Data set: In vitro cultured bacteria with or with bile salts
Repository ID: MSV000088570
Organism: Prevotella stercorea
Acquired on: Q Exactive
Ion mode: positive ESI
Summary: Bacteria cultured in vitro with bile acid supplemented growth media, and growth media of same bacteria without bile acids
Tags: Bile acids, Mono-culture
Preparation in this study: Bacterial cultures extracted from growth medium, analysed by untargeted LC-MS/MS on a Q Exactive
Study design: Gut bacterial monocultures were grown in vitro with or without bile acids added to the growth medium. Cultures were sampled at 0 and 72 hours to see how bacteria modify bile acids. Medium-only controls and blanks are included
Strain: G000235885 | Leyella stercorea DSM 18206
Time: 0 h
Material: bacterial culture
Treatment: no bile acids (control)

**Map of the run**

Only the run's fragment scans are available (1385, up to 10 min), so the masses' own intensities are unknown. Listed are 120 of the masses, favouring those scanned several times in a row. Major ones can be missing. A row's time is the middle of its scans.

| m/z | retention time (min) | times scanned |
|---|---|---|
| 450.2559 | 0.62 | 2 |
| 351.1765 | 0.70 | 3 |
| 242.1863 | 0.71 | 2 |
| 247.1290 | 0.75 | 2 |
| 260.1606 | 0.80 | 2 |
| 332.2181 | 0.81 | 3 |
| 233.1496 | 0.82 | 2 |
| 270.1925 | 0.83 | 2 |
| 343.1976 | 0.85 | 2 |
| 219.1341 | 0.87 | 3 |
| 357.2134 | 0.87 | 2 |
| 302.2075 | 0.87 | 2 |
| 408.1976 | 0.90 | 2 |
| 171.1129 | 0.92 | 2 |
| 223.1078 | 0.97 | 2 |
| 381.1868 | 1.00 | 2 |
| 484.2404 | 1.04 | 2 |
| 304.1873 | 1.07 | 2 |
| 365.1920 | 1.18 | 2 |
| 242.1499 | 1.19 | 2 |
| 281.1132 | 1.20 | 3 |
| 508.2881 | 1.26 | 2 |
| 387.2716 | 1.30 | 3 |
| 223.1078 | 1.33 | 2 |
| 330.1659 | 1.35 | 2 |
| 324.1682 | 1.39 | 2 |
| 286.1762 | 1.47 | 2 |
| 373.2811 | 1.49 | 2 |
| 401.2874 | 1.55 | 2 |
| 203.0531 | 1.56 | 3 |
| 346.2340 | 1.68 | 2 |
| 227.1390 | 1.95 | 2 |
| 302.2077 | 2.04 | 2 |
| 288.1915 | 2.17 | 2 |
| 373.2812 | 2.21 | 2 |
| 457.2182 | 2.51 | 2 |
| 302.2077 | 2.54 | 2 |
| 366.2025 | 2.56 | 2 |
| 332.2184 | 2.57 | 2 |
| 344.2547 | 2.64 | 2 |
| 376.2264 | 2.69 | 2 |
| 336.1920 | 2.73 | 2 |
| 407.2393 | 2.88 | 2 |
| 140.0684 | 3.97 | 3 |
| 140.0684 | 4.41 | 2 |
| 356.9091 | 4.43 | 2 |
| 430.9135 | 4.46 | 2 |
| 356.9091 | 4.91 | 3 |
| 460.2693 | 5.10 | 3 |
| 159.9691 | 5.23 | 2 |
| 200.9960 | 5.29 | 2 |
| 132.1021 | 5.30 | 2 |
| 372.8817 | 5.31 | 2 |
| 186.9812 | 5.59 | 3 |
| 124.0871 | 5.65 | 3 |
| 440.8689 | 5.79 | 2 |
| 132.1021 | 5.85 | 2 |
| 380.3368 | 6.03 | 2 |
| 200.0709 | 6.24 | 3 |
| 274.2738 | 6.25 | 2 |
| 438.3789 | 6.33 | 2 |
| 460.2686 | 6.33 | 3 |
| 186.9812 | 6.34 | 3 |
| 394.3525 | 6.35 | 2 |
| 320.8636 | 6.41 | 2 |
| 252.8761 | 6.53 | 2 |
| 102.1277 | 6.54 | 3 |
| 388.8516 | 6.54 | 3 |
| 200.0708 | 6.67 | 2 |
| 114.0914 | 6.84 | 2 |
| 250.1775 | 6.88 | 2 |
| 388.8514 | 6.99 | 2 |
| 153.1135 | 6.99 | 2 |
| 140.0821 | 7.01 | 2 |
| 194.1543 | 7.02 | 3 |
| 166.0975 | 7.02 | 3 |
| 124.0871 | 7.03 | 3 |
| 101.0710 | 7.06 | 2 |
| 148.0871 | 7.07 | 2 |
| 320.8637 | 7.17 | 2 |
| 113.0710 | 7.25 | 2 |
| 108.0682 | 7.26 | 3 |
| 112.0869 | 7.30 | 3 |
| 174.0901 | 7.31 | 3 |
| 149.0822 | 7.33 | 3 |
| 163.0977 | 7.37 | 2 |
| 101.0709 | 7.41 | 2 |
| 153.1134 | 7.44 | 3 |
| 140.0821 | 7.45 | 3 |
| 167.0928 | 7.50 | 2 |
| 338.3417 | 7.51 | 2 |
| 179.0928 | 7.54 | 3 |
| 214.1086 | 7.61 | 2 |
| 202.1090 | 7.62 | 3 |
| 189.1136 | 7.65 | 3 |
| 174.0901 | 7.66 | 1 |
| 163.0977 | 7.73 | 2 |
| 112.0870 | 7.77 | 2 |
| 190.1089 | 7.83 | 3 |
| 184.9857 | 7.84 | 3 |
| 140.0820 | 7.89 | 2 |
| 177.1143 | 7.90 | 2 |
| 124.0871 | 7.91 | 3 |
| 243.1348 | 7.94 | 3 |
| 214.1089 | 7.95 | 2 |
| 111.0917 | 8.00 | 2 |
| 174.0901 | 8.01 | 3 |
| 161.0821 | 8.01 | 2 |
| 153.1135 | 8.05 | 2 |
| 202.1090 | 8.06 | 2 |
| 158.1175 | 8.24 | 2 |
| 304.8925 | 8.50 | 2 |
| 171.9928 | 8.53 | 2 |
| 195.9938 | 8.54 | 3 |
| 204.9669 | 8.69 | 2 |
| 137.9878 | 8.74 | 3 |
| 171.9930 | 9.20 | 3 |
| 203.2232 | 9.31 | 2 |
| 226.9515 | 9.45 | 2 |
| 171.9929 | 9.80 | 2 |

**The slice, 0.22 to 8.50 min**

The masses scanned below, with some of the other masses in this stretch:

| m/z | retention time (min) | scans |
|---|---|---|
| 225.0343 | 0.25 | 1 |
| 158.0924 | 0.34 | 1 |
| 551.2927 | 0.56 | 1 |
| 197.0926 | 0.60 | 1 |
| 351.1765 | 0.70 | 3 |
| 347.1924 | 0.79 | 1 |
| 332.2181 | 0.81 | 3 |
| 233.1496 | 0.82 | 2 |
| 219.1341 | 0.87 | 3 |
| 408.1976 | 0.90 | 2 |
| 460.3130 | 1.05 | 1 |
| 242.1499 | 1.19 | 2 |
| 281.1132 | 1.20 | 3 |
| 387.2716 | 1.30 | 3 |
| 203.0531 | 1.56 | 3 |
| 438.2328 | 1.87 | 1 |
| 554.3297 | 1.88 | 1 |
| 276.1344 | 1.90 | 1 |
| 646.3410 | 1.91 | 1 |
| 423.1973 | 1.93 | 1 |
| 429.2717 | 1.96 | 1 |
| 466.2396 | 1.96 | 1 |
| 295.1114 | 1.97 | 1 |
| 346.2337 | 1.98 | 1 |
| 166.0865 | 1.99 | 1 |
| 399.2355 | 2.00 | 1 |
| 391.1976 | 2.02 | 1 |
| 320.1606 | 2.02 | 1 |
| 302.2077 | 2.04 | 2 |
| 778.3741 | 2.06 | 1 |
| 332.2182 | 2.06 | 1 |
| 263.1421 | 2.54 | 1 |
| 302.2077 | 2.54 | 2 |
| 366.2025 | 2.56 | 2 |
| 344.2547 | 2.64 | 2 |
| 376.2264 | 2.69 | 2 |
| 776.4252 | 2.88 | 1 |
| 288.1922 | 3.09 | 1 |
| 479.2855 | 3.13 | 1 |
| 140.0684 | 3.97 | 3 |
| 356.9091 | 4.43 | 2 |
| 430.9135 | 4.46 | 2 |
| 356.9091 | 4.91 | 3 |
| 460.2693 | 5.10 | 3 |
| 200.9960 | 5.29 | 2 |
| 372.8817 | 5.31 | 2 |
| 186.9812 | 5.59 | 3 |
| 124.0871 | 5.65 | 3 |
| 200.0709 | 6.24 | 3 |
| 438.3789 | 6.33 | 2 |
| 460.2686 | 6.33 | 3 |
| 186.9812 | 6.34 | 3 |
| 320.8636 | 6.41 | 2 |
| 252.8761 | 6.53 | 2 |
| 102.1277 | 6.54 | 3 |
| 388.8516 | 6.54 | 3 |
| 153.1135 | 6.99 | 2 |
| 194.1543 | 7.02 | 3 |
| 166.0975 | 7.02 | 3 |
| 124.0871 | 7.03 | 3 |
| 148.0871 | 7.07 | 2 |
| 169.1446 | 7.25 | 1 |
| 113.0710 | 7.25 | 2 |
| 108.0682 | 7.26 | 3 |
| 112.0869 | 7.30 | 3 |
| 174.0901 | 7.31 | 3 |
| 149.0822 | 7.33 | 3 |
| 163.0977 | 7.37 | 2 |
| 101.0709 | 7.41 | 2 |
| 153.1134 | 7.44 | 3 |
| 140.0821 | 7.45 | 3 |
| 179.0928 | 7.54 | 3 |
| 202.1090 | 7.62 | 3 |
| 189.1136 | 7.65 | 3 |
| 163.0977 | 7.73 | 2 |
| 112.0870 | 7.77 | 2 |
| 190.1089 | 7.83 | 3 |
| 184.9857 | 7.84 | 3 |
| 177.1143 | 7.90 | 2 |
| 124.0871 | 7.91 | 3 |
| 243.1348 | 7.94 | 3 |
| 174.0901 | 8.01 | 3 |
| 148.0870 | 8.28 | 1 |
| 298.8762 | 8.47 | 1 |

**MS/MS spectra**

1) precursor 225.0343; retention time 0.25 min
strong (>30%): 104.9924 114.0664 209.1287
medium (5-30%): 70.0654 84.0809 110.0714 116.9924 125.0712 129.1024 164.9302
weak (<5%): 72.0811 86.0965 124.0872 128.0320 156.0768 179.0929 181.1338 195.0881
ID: Formula: undetermined. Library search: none.

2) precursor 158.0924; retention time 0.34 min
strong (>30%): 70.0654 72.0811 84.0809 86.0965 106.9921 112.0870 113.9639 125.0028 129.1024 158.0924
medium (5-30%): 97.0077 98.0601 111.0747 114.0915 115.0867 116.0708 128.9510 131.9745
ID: Ion C6H12N3O2+, likely [M+H]+ of C6H11N3O2; structure open. (p = 0.82).
Peak formulas, by exact mass:
m/z 70.0654 C4H8N+ loss of C2H4N2O2
m/z 72.0811 C4H10N+ loss of C2H2N2O2
m/z 84.0809 C5H10N+ loss of CH2N2O2
m/z 86.0965 C5H12N+ loss of CN2O2
m/z 98.0601 C5H8NO+ loss of CH4N2O
m/z 112.0870 C5H10N3+ loss of CH2O2
m/z 115.0867 C5H11N2O+ loss of HNCO
m/z 116.0708 C5H10NO2+ loss of CH2N2
m/z 158.0924 precursor

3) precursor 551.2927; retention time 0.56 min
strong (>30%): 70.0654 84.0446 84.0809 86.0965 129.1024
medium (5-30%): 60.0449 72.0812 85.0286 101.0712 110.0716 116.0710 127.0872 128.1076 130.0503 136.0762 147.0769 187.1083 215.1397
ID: Small ions: 147.0769 C5H11N2O3+, 136.0762 C8H10NO+, 130.0503 C5H8NO3+, 129.1024 C6H13N2O+, 128.1076 C7H14NO+, 127.0872 C6H11N2O+, 116.0710 C5H10NO2+, 110.0716 C5H8N3+, 101.0712 C4H9N2O+, 86.0965 C5H12N+, 85.0286 C4H5O2+, 84.0809 C5H10N+, 84.0446 C4H6NO+, 72.0812 C4H10N+, 70.0654 C4H8N+, 60.0449 C2H6NO+. Often a marker: 136.0762 (tyrosine immonium), 110.0716 (histidine immonium), 86.0965 (leucine or isoleucine immonium); isomers are possible. Formula candidates: C23H43N4O11+, score 0.09. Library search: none.

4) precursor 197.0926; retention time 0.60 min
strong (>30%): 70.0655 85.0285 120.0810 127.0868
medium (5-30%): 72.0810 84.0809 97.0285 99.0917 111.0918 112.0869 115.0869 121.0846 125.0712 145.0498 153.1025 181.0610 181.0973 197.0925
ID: Ion formula probably C9H13N2O3+. Another ion of the same compound would help confirm this. (p = 0.81).
Peak formulas, by exact mass:
m/z 70.0655 C4H8N+
m/z 72.0810 C4H10N+
m/z 84.0809 C5H10N+
m/z 85.0285 C4H5O2+
m/z 97.0285 C5H5O2+
m/z 99.0917 C5H11N2+ loss of C4H2O3
m/z 111.0918 C6H11N2+ loss of C3H2O3
m/z 115.0869 C5H11N2O+ loss of C4H2O2
m/z 120.0810 C8H10N+ loss of CH3NO3
m/z 125.0712 C6H9N2O+ loss of C3H4O2
m/z 127.0868 C6H11N2O+ loss of C3H2O2
m/z 153.1025 C8H13N2O+ loss of CO2
m/z 181.0610 C8H9N2O3+ loss of CH4
m/z 197.0925 precursor

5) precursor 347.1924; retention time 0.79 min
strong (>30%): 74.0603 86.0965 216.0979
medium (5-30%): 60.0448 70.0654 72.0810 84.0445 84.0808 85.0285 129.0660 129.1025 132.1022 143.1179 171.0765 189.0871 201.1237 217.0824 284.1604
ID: Ion C14H27N4O6+, likely [M+H]+ of C14H26N4O6; structure open. (p = 0.83).
Peak formulas, by exact mass:
m/z 60.0448 C2H6NO+
m/z 70.0654 C4H8N+
m/z 72.0810 C4H10N+
m/z 74.0603 C3H8NO+
m/z 84.0445 C4H6NO+
m/z 84.0808 C5H10N+
m/z 85.0285 C4H5O2+
m/z 86.0965 C5H12N+
m/z 129.0660 C5H9N2O2+
m/z 129.1025 C6H13N2O+
m/z 132.1022 C6H14NO2+
m/z 143.1179 C7H15N2O+
m/z 171.0765 C7H11N2O3+
m/z 189.0871 C7H13N2O4+
m/z 201.1237 C9H17N2O3+
m/z 216.0979 C8H14N3O4+
m/z 217.0824 C8H13N2O5+
m/z 284.1604 C13H22N3O4+ loss of CH5NO2

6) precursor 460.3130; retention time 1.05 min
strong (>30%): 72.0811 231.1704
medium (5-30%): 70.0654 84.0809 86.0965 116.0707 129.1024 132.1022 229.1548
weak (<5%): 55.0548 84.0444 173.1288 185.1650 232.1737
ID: Ion formula probably C21H42N5O6+. The call may need more than this one scan. (p = 0.75).
Peak formulas, by exact mass:
m/z 55.0548 C4H7+
m/z 70.0654 C4H8N+
m/z 72.0811 C4H10N+
m/z 84.0809 C5H10N+
m/z 86.0965 C5H12N+
m/z 116.0707 C5H10NO2+
m/z 129.1024 C6H13N2O+
m/z 132.1022 C6H14NO2+
m/z 173.1288 C8H17N2O2+
m/z 229.1548 C11H21N2O3+
m/z 231.1704 C11H23N2O3+

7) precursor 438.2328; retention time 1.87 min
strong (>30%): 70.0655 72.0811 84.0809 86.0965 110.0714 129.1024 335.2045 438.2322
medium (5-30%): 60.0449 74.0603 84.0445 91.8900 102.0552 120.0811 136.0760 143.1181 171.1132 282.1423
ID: Ion C18H33N5NaO6+, likely [M+Na]+ of C18H33N5O6; structure open. (p = 0.76).
Peak formulas, by exact mass:
m/z 60.0449 C2H6NO+
m/z 70.0655 C4H8N+
m/z 72.0811 C4H10N+
m/z 74.0603 C3H8NO+
m/z 84.0445 C4H6NO+
m/z 84.0809 C5H10N+
m/z 86.0965 C5H12N+
m/z 102.0552 C4H8NO2+
m/z 110.0714 C5H8N3+
m/z 120.0811 C8H10N+
m/z 129.1024 C6H13N2O+
m/z 136.0760 C8H10NO+
m/z 143.1181 C7H15N2O+
m/z 171.1132 C8H15N2O2+
m/z 282.1423 C11H21N3NaO4+
m/z 438.2322 precursor

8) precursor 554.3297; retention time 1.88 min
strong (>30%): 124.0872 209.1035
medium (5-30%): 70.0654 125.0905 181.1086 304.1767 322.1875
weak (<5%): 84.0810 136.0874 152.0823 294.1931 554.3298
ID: Ion C25H44N7O7+, likely [M+H]+ of C25H43N7O7; structure open. (p = 0.79).
Peak formulas, by exact mass:
m/z 70.0654 C4H8N+
m/z 124.0872 C6H10N3+
m/z 181.1086 C8H13N4O+
m/z 209.1035 C9H13N4O2+
m/z 554.3298 precursor

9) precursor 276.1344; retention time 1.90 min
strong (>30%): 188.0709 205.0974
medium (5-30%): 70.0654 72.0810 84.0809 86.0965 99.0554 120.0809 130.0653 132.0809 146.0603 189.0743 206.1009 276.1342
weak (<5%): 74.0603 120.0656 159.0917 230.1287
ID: [M+H]+ of C14H17N3O3; probably Alanyl-tryptophan, CC(N)C(=O)NC(Cc1c[nH]c2ccccc12)C(=O)O or a near isomer. (p = 0.72).
Peak formulas, by exact mass:
m/z 70.0654 C4H8N+
m/z 72.0810 C4H10N+
m/z 74.0603 C3H8NO+
m/z 84.0809 C5H10N+
m/z 86.0965 C5H12N+
m/z 99.0554 C4H7N2O+
m/z 120.0656 C4H10NO3+
m/z 120.0809 C8H10N+
m/z 130.0653 C9H8N+
m/z 132.0809 C9H10N+
m/z 146.0603 C9H8NO+
m/z 159.0917 C10H11N2+
m/z 188.0709 C11H10NO2+ loss of C3H8N2O
m/z 205.0974 C11H13N2O2+ loss of C3H5NO
m/z 230.1287 C13H16N3O+ loss of CH2O2
m/z 276.1342 precursor

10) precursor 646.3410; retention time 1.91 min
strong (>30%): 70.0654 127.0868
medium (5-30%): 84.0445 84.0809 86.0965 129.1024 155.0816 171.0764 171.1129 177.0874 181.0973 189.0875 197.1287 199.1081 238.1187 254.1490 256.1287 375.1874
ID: Ion C27H48N7O11+, likely [M+H]+ of C27H47N7O11; structure open. (p = 0.89). Likely class: Polypeptides.
Peak formulas, by exact mass:
m/z 70.0654 C4H8N+
m/z 84.0445 C4H6NO+
m/z 84.0809 C5H10N+
m/z 86.0965 C5H12N+
m/z 127.0868 C6H11N2O+
m/z 129.1024 C6H13N2O+
m/z 155.0816 C7H11N2O2+
m/z 171.0764 C7H11N2O3+
m/z 171.1129 C8H15N2O2+
m/z 177.0874 C6H13N2O4+
m/z 181.0973 C9H13N2O2+
m/z 189.0875 C7H13N2O4+
m/z 197.1287 C10H17N2O2+
m/z 199.1081 C9H15N2O3+
m/z 238.1187 C11H16N3O3+
m/z 256.1287 C11H18N3O4+

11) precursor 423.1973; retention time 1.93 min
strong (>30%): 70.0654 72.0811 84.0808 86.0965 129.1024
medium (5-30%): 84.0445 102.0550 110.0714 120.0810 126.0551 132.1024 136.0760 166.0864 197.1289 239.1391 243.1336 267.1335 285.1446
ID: Ion C17H31N2O10+, likely [M+H]+ of C17H30N2O10; structure open. (p = 0.77).
Peak formulas, by exact mass:
m/z 70.0654 C4H8N+
m/z 72.0811 C4H10N+
m/z 84.0445 C4H6NO+
m/z 84.0808 C5H10N+
m/z 86.0965 C5H12N+
m/z 102.0550 C4H8NO2+
m/z 120.0810 C8H10N+
m/z 126.0551 C6H8NO2+
m/z 129.1024 C6H13N2O+
m/z 132.1024 C6H14NO2+
m/z 136.0760 C8H10NO+
m/z 166.0864 C9H12NO2+
m/z 197.1289 C10H17N2O2+
m/z 239.1391 C12H19N2O3+
m/z 243.1336 C11H19N2O4+
m/z 285.1446 C13H21N2O5+

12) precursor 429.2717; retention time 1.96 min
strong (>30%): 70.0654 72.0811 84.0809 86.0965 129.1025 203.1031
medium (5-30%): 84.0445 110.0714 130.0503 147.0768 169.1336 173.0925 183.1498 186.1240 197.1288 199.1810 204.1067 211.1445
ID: Ion C20H37N4O6+, likely [M+H]+ of C20H36N4O6; structure open. (p = 0.88). Likely class: Polypeptides.
Peak formulas, by exact mass:
m/z 70.0654 C4H8N+
m/z 72.0811 C4H10N+
m/z 84.0445 C4H6NO+
m/z 84.0809 C5H10N+
m/z 86.0965 C5H12N+
m/z 110.0714 C5H8N3+
m/z 129.1025 C6H13N2O+
m/z 130.0503 C5H8NO3+
m/z 147.0768 C5H11N2O3+
m/z 169.1336 C9H17N2O+
m/z 173.0925 C7H13N2O3+
m/z 183.1498 C10H19N2O+
m/z 186.1240 C8H16N3O2+
m/z 197.1288 C10H17N2O2+
m/z 199.1810 C11H23N2O+
m/z 203.1031 C8H15N2O4+
m/z 211.1445 C11H19N2O2+

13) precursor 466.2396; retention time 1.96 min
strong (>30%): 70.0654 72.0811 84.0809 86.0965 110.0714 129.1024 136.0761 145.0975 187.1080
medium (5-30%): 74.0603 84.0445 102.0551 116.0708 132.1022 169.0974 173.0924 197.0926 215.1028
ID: Ion formula probably C19H36N3O10+. Another ion of the same compound would help confirm this. (p = 0.56).
Peak formulas, by exact mass:
m/z 70.0654 C4H8N+
m/z 72.0811 C4H10N+
m/z 74.0603 C3H8NO+
m/z 84.0445 C4H6NO+
m/z 84.0809 C5H10N+
m/z 86.0965 C5H12N+
m/z 102.0551 C4H8NO2+
m/z 110.0714 C5H8N3+
m/z 116.0708 C5H10NO2+
m/z 129.1024 C6H13N2O+
m/z 132.1022 C6H14NO2+
m/z 136.0761 C8H10NO+
m/z 145.0975 C6H13N2O2+
m/z 169.0974 C8H13N2O2+
m/z 173.0924 C7H13N2O3+
m/z 187.1080 C8H15N2O3+
m/z 197.0926 C9H13N2O3+
m/z 215.1028 C9H15N2O4+

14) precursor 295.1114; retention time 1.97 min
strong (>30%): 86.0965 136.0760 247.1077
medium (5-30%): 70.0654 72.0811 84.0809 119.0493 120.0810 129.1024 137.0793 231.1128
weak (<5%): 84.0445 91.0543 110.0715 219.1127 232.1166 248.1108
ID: Ion formula probably C14H19N2O3S+. (p = 0.68).
Peak formulas, by exact mass:
m/z 70.0654 C4H8N+
m/z 72.0811 C4H10N+
m/z 84.0809 C5H10N+
m/z 86.0965 C5H12N+
m/z 91.0543 C7H7+
m/z 119.0493 C8H7O+
m/z 120.0810 C8H10N+
m/z 129.1024 C6H13N2O+
m/z 136.0760 C8H10NO+
m/z 231.1128 C13H15N2O2+ loss of CH4OS
m/z 247.1077 C13H15N2O3+ loss of CH4S
Candidates for C14H18N2O3S [M+H]+, with the chance of each:
50% CSCCC1NC(=O)C(Cc2ccc(O)cc2)NC1=O
50% something else

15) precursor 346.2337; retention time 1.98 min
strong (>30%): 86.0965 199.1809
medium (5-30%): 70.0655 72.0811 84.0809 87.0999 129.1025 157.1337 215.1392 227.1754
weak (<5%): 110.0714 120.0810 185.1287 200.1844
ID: [M+H]+ of C16H31N3O5; a weak lead is Leu-Leu-Thr, CC(C)CC(N)C(=O)NC(CC(C)C)C(=O)NC(C(=O)O)C(C)O or something close to it. (p = 0.50). Likely class: Polypeptides.
Peak formulas, by exact mass:
m/z 70.0655 C4H8N+
m/z 72.0811 C4H10N+
m/z 84.0809 C5H10N+
m/z 86.0965 C5H12N+
m/z 110.0714 C5H8N3+
m/z 120.0810 C8H10N+
m/z 129.1025 C6H13N2O+
m/z 157.1337 C8H17N2O+
m/z 199.1809 C11H23N2O+
m/z 215.1392 C10H19N2O3+
m/z 227.1754 C12H23N2O2+

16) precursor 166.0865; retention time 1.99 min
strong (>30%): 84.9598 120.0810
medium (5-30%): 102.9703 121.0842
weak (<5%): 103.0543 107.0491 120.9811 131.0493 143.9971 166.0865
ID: [M+H]+ of C9H11NO2; best candidate, uncertain: Phenylalanine, NC(Cc1ccccc1)C(=O)O. (p = 0.50).
Peak formulas, by exact mass:
m/z 120.0810 C8H10N+ loss of CH2O2
m/z 131.0493 C9H7O+ loss of H2O + NH3
m/z 166.0865 precursor
Candidates for C9H11NO2 [M+H]+, with the chance of each:
50% Phenylalanine, NC(Cc1ccccc1)C(=O)O
50% something else

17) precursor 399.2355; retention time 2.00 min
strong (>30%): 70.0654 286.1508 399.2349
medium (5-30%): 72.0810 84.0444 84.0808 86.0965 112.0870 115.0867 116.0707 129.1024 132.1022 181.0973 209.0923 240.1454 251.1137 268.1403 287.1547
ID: Probably not a sample metabolite as such: magnesium adduct ion, MgC18H35N2O6+. (p = 0.51)

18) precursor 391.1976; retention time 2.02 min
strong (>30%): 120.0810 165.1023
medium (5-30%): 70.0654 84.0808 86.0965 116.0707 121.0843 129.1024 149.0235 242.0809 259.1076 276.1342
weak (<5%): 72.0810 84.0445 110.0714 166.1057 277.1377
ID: [M+H]+ of C19H26N4O5; a weak lead is Phe-Gln-Pro, NC(=O)CCC(NC(=O)C(N)Cc1ccccc1)C(=O)N1CCCC1C(=O)O or something close to it. (p = 0.68).
Peak formulas, by exact mass:
m/z 70.0654 C4H8N+
m/z 72.0810 C4H10N+
m/z 84.0808 C5H10N+
m/z 86.0965 C5H12N+
m/z 116.0707 C5H10NO2+
m/z 120.0810 C8H10N+
m/z 129.1024 C6H13N2O+
m/z 149.0235 C8H5O3+
m/z 165.1023 C9H13N2O+
m/z 242.0809 C14H12NO3+
m/z 259.1076 C14H15N2O3+
m/z 276.1342 C14H18N3O3+

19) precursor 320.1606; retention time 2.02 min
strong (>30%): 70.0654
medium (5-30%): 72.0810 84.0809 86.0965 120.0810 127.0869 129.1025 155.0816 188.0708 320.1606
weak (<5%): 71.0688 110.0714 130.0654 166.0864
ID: [M+H]+ of C16H21N3O4; a weak lead is Pro-Gly-Phe, O=C(CNC(=O)C1CCCN1)NC(Cc1ccccc1)C(=O)O or something close to it. (p = 0.66).
Peak formulas, by exact mass:
m/z 70.0654 C4H8N+
m/z 72.0810 C4H10N+
m/z 84.0809 C5H10N+
m/z 86.0965 C5H12N+
m/z 110.0714 C5H8N3+
m/z 120.0810 C8H10N+
m/z 127.0869 C6H11N2O+
m/z 129.1025 C6H13N2O+
m/z 130.0654 C9H8N+
m/z 155.0816 C7H11N2O2+
m/z 188.0708 C11H10NO2+
m/z 320.1606 precursor

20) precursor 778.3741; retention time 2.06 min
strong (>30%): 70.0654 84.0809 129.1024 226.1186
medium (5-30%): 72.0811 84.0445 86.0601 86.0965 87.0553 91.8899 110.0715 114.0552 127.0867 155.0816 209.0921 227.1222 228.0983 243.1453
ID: Small ions: 155.0816 C7H11N2O2+, 129.1024 C6H13N2O+, 127.0867 C6H11N2O+, 114.0552 C5H8NO2+, 110.0715 C5H8N3+, 87.0553 C3H7N2O+, 86.0965 C5H12N+, 86.0601 C4H8NO+, 84.0809 C5H10N+, 84.0445 C4H6NO+, 72.0811 C4H10N+, 70.0654 C4H8N+. Often a marker: 86.0965 (leucine or isoleucine immonium), 84.0809 (lysine or pipecolate immonium), 70.0654 (proline immonium); isomers are possible. Formula: undetermined. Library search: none.

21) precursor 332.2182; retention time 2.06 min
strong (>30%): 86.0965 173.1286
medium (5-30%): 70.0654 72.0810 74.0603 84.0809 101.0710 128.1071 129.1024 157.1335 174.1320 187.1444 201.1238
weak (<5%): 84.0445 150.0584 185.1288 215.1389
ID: Ion C15H30N3O5+, likely [M+H]+ of C15H29N3O5; structure open. (p = 0.97).
Peak formulas, by exact mass:
m/z 70.0654 C4H8N+
m/z 72.0810 C4H10N+
m/z 74.0603 C3H8NO+
m/z 84.0809 C5H10N+
m/z 86.0965 C5H12N+
m/z 101.0710 C4H9N2O+
m/z 128.1071 C7H14NO+
m/z 129.1024 C6H13N2O+
m/z 157.1335 C8H17N2O+
m/z 173.1286 C8H17N2O2+
m/z 185.1288 C9H17N2O2+
m/z 187.1444 C9H19N2O2+
m/z 201.1238 C9H17N2O3+
Candidates for C15H29N3O5 [M+H]+, with the chance of each:
20% Thr-Val-Leu, CC(C)CC(NC(=O)C(NC(=O)C(N)C(C)O)C(C)C)C(=O)O
14% Thr-Val-Ile, CCC(C)C(NC(=O)C(NC(=O)C(N)C(C)O)C(C)C)C(=O)O
66% something else

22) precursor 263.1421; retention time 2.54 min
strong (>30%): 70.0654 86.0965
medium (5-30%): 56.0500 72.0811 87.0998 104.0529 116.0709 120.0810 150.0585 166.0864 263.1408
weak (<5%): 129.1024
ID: Ion C11H23N2O3S+, likely [M+H]+ of C11H22N2O3S; structure open. (p = 0.93).
Peak formulas, by exact mass:
m/z 56.0500 C3H6N+
m/z 70.0654 C4H8N+
m/z 72.0811 C4H10N+
m/z 86.0965 C5H12N+
m/z 104.0529 C4H10NS+
m/z 116.0709 C5H10NO2+
m/z 120.0810 C8H10N+
m/z 150.0585 C5H12NO2S+
m/z 166.0864 C9H12NO2+
m/z 263.1408 precursor
Candidates for C11H22N2O3S [M+H]+, with the chance of each:
17% Leu-met, CSCCC(NC(=O)C(N)CC(C)C)C(=O)O
7% H-Ile-Met-OH, CCC(C)C(N)C(=O)NC(CCSC)C(=O)O
76% something else

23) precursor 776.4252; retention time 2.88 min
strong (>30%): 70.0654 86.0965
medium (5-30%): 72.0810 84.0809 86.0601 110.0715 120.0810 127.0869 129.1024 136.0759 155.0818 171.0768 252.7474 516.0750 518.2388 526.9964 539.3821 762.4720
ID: Small ions: 171.0768 C7H11N2O3+, 155.0818 C7H11N2O2+, 136.0759 C8H10NO+, 129.1024 C6H13N2O+, 127.0869 C6H11N2O+, 120.0810 C8H10N+, 110.0715 C5H8N3+, 86.0965 C5H12N+, 86.0601 C4H8NO+, 84.0809 C5H10N+, 72.0810 C4H10N+, 70.0654 C4H8N+. Often a marker: 86.0965 (leucine or isoleucine immonium), 84.0809 (lysine or pipecolate immonium), 70.0654 (proline immonium); isomers are possible. Formula: undetermined. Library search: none.

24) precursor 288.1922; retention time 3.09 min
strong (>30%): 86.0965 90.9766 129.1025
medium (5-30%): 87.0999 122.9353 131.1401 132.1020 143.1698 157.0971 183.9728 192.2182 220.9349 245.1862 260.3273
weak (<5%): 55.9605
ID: Precursor loses HNCO to 245.1862. Small ions: 157.0971 C7H13N2O2+, 132.1020 C6H14NO2+, 129.1025 C6H13N2O+, 86.0965 C5H12N+. Often a marker: 86.0965 (leucine or isoleucine immonium); isomers are possible. Formula: undetermined. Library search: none.

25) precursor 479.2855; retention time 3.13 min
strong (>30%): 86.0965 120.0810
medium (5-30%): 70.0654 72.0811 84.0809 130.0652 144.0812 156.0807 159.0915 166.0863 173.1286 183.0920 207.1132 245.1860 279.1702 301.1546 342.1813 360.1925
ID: Ion C24H39N4O6+, likely [M+H]+ of C24H38N4O6; structure open. (p = 0.90). Likely class: Polypeptides.
Peak formulas, by exact mass:
m/z 70.0654 C4H8N+
m/z 72.0811 C4H10N+
m/z 84.0809 C5H10N+
m/z 86.0965 C5H12N+
m/z 120.0810 C8H10N+
m/z 130.0652 C9H8N+
m/z 144.0812 C10H10N+
m/z 156.0807 C11H10N+
m/z 159.0915 C10H11N2+
m/z 166.0863 C9H12NO2+
m/z 173.1286 C8H17N2O2+
m/z 183.0920 C12H11N2+
m/z 207.1132 C11H15N2O2+
m/z 245.1860 C12H25N2O3+
m/z 279.1702 C15H23N2O3+
m/z 301.1546 C17H21N2O3+
m/z 360.1925 C19H26N3O4+

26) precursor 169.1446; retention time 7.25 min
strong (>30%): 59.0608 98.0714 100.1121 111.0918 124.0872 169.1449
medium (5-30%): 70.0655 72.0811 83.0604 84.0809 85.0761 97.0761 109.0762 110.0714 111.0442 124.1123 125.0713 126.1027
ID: Ion C8H17N4+, likely [M+H]+ of C8H16N4; structure open. (p = 0.80).
Peak formulas, by exact mass:
m/z 59.0608 C2H7N2+
m/z 70.0655 C4H8N+ loss of C4H9N3
m/z 72.0811 C4H10N+ loss of C4H7N3
m/z 83.0604 C4H7N2+ loss of C4H10N2
m/z 84.0809 C5H10N+ loss of C3H7N3
m/z 85.0761 C4H9N2+ loss of C4H8N2
m/z 97.0761 C5H9N2+ loss of C3H8N2
m/z 98.0714 C4H8N3+ loss of C4H9N
m/z 100.1121 C6H14N+ loss of C2H3N3
m/z 109.0762 C6H9N2+ loss of C2H8N2
m/z 110.0714 C5H8N3+ loss of C3H9N
m/z 111.0918 C6H11N2+ loss of C2H6N2
m/z 124.0872 C6H10N3+ loss of C2H7N
m/z 126.1027 C6H12N3+ loss of C2H5N
m/z 169.1449 precursor

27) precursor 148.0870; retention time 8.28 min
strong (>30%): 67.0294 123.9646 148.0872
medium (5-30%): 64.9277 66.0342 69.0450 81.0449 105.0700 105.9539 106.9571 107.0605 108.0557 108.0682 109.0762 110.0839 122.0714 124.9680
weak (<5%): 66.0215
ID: Ion formula probably C8H10N3+. This scan alone may not settle the call. (p = 0.86).
Peak formulas, by exact mass:
m/z 66.0342 C4H4N+ loss of C4H6N2
m/z 67.0294 C3H3N2+ loss of C5H7N
m/z 69.0450 C3H5N2+ loss of C5H5N
m/z 81.0449 C4H5N2+ loss of C4H5N
m/z 107.0605 C6H7N2+ loss of C2H3N
m/z 108.0557 C5H6N3+ loss of C3H4
m/z 108.0682 C6H8N2+•
m/z 109.0762 C6H9N2+ loss of C2HN
m/z 122.0714 C6H8N3+ loss of C2H2
m/z 148.0872 precursor

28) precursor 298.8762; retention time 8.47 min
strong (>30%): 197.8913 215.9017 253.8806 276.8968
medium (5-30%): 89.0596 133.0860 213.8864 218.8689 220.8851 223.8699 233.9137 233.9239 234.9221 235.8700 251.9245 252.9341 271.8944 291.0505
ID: Likely inorganic or metal-containing ion. (p = 0.80)

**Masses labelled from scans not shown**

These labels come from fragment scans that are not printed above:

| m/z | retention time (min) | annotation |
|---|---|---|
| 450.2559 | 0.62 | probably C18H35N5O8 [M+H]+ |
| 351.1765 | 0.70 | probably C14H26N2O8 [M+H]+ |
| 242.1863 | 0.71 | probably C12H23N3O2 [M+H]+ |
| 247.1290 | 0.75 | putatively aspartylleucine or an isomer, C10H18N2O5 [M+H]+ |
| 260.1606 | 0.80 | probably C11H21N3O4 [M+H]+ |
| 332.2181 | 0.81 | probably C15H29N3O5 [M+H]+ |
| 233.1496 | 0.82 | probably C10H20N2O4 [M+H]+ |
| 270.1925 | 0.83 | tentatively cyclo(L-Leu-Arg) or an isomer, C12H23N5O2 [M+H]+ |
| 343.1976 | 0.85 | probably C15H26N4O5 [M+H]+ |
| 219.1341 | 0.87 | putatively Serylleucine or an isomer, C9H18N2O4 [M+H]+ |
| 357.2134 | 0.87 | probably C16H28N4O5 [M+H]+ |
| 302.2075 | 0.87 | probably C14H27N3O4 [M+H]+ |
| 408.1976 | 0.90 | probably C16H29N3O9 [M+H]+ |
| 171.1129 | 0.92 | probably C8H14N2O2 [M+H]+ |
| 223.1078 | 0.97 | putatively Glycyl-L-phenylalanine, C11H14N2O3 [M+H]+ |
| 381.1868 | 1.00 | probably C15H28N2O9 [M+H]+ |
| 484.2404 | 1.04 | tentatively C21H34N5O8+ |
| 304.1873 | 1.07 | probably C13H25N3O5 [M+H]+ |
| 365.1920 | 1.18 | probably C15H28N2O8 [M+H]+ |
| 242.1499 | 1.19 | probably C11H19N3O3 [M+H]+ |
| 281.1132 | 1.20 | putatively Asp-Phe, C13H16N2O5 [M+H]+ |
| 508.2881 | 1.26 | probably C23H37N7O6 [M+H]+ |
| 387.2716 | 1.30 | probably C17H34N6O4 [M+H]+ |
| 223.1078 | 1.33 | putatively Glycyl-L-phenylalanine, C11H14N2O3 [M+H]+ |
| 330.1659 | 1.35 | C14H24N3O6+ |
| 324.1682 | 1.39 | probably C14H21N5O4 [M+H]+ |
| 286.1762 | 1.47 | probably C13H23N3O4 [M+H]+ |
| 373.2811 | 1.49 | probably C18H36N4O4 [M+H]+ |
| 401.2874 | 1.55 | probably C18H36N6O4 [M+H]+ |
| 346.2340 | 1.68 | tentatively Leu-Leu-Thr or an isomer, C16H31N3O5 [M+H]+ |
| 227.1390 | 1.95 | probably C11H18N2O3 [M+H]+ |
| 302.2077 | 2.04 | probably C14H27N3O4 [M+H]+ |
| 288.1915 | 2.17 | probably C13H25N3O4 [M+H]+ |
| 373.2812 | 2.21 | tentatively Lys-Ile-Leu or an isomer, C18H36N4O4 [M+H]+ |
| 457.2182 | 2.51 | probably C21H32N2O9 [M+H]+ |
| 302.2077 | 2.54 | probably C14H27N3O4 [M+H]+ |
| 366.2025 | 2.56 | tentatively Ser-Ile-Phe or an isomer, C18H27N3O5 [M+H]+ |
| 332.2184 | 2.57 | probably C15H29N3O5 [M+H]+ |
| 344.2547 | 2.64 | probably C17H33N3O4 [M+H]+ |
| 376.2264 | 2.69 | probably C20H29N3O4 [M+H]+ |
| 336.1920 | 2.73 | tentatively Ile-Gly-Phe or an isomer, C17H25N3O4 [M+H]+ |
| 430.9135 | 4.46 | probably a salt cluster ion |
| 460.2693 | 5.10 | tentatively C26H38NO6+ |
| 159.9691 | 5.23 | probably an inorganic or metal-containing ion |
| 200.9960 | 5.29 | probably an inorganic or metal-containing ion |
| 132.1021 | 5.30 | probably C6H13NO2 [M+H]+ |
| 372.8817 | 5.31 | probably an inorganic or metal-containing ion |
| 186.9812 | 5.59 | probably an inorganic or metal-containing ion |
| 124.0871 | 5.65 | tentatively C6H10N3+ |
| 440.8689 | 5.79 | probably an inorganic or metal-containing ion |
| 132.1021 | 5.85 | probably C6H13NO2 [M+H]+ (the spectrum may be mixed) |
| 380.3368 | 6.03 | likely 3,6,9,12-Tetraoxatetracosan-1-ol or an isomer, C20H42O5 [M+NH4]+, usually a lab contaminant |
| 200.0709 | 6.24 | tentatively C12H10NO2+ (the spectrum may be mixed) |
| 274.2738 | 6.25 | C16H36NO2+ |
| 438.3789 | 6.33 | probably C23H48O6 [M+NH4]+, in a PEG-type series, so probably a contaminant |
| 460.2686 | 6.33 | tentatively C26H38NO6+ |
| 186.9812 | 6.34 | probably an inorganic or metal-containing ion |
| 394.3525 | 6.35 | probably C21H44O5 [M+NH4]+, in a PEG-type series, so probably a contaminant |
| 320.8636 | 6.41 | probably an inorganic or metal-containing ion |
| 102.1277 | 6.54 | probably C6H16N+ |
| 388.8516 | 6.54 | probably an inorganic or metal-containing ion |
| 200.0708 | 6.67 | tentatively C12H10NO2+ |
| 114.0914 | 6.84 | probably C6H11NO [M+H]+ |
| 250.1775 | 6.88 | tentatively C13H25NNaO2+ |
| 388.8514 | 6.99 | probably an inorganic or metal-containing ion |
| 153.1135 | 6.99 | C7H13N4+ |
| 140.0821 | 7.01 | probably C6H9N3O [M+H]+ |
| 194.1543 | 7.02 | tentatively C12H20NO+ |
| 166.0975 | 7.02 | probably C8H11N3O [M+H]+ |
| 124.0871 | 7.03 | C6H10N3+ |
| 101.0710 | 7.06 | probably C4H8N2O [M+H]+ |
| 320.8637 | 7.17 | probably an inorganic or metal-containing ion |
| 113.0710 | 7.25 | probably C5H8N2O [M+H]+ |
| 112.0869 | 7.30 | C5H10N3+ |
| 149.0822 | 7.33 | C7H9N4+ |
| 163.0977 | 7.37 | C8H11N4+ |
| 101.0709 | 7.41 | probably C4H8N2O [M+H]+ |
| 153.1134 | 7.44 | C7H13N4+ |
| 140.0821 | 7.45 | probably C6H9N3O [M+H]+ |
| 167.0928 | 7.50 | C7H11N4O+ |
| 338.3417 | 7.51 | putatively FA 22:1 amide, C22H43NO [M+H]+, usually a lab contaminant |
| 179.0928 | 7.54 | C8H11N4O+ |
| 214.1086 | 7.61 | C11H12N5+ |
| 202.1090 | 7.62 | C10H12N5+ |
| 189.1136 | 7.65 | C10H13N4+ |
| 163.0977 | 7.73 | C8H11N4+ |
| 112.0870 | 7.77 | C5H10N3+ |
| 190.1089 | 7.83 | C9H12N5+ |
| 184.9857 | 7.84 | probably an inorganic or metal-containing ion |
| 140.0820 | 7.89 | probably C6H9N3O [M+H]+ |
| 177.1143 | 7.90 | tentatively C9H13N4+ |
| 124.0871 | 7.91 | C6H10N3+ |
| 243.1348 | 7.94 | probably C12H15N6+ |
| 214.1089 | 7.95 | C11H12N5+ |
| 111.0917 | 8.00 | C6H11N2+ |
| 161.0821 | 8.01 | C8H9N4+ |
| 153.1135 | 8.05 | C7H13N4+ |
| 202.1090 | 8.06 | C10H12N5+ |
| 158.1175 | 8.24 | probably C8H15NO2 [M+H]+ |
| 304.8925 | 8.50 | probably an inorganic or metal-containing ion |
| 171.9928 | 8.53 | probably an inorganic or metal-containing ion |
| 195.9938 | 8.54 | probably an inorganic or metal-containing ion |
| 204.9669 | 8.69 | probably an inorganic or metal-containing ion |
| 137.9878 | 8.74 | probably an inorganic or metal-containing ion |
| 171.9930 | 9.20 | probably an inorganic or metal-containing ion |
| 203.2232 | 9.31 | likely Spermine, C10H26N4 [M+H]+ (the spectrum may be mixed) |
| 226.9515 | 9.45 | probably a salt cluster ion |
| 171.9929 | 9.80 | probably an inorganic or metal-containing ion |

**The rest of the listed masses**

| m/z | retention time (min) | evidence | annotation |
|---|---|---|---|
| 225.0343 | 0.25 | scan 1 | not assigned |
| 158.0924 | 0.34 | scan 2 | probably C6H11N3O2 [M+H]+ |
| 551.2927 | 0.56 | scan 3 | not assigned |
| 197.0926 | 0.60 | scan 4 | tentatively C9H13N2O3+ |
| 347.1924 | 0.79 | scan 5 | probably C14H26N4O6 [M+H]+ |
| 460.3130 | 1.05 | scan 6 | tentatively C21H42N5O6+ |
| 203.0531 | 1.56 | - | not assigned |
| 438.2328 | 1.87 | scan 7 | probably C18H33N5O6 [M+Na]+ |
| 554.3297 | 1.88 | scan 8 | probably C25H43N7O7 [M+H]+ |
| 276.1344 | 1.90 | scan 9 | likely Alanyl-tryptophan or an isomer, C14H17N3O3 [M+H]+ |
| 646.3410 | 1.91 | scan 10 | probably C27H47N7O11 [M+H]+ |
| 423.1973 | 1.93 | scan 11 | probably C17H30N2O10 [M+H]+ |
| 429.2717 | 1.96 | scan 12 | probably C20H36N4O6 [M+H]+ |
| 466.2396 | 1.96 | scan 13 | tentatively C19H36N3O10+ |
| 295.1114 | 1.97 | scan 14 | tentatively C14H19N2O3S+ |
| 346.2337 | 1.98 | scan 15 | tentatively Leu-Leu-Thr or an isomer, C16H31N3O5 [M+H]+ |
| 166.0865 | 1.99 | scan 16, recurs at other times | tentatively Phenylalanine, C9H11NO2 [M+H]+ (perhaps background, or a peak's tail) |
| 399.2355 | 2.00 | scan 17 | probably a magnesium adduct ion |
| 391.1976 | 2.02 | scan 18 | tentatively Phe-Gln-Pro or an isomer, C19H26N4O5 [M+H]+ |
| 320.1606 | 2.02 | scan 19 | tentatively Pro-Gly-Phe or an isomer, C16H21N3O4 [M+H]+ |
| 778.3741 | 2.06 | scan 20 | not assigned |
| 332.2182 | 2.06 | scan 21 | probably C15H29N3O5 [M+H]+ |
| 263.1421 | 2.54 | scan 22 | probably C11H22N2O3S [M+H]+ |
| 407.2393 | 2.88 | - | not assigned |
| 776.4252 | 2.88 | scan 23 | not assigned |
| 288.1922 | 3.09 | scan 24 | not assigned |
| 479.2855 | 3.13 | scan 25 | probably C24H38N4O6 [M+H]+ |
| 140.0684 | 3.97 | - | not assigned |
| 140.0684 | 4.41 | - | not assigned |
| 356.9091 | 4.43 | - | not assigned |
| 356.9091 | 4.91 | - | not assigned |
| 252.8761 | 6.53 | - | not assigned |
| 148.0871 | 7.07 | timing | probably [M+H-H2O]+ of the molecule that gives 166.0975 (C8H11N3O) |
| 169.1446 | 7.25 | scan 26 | probably C8H16N4 [M+H]+ |
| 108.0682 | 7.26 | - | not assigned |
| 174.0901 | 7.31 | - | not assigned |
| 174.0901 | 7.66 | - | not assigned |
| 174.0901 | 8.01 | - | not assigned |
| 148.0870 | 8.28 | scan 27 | tentatively C8H10N3+ |
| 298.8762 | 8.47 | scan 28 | probably an inorganic or metal-containing ion |

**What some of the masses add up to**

- At 7.02 min, 2 masses probably come from one molecule, C8H11N3O: 166.0975 [M+H]+ and 148.0871 [M+H-H2O]+.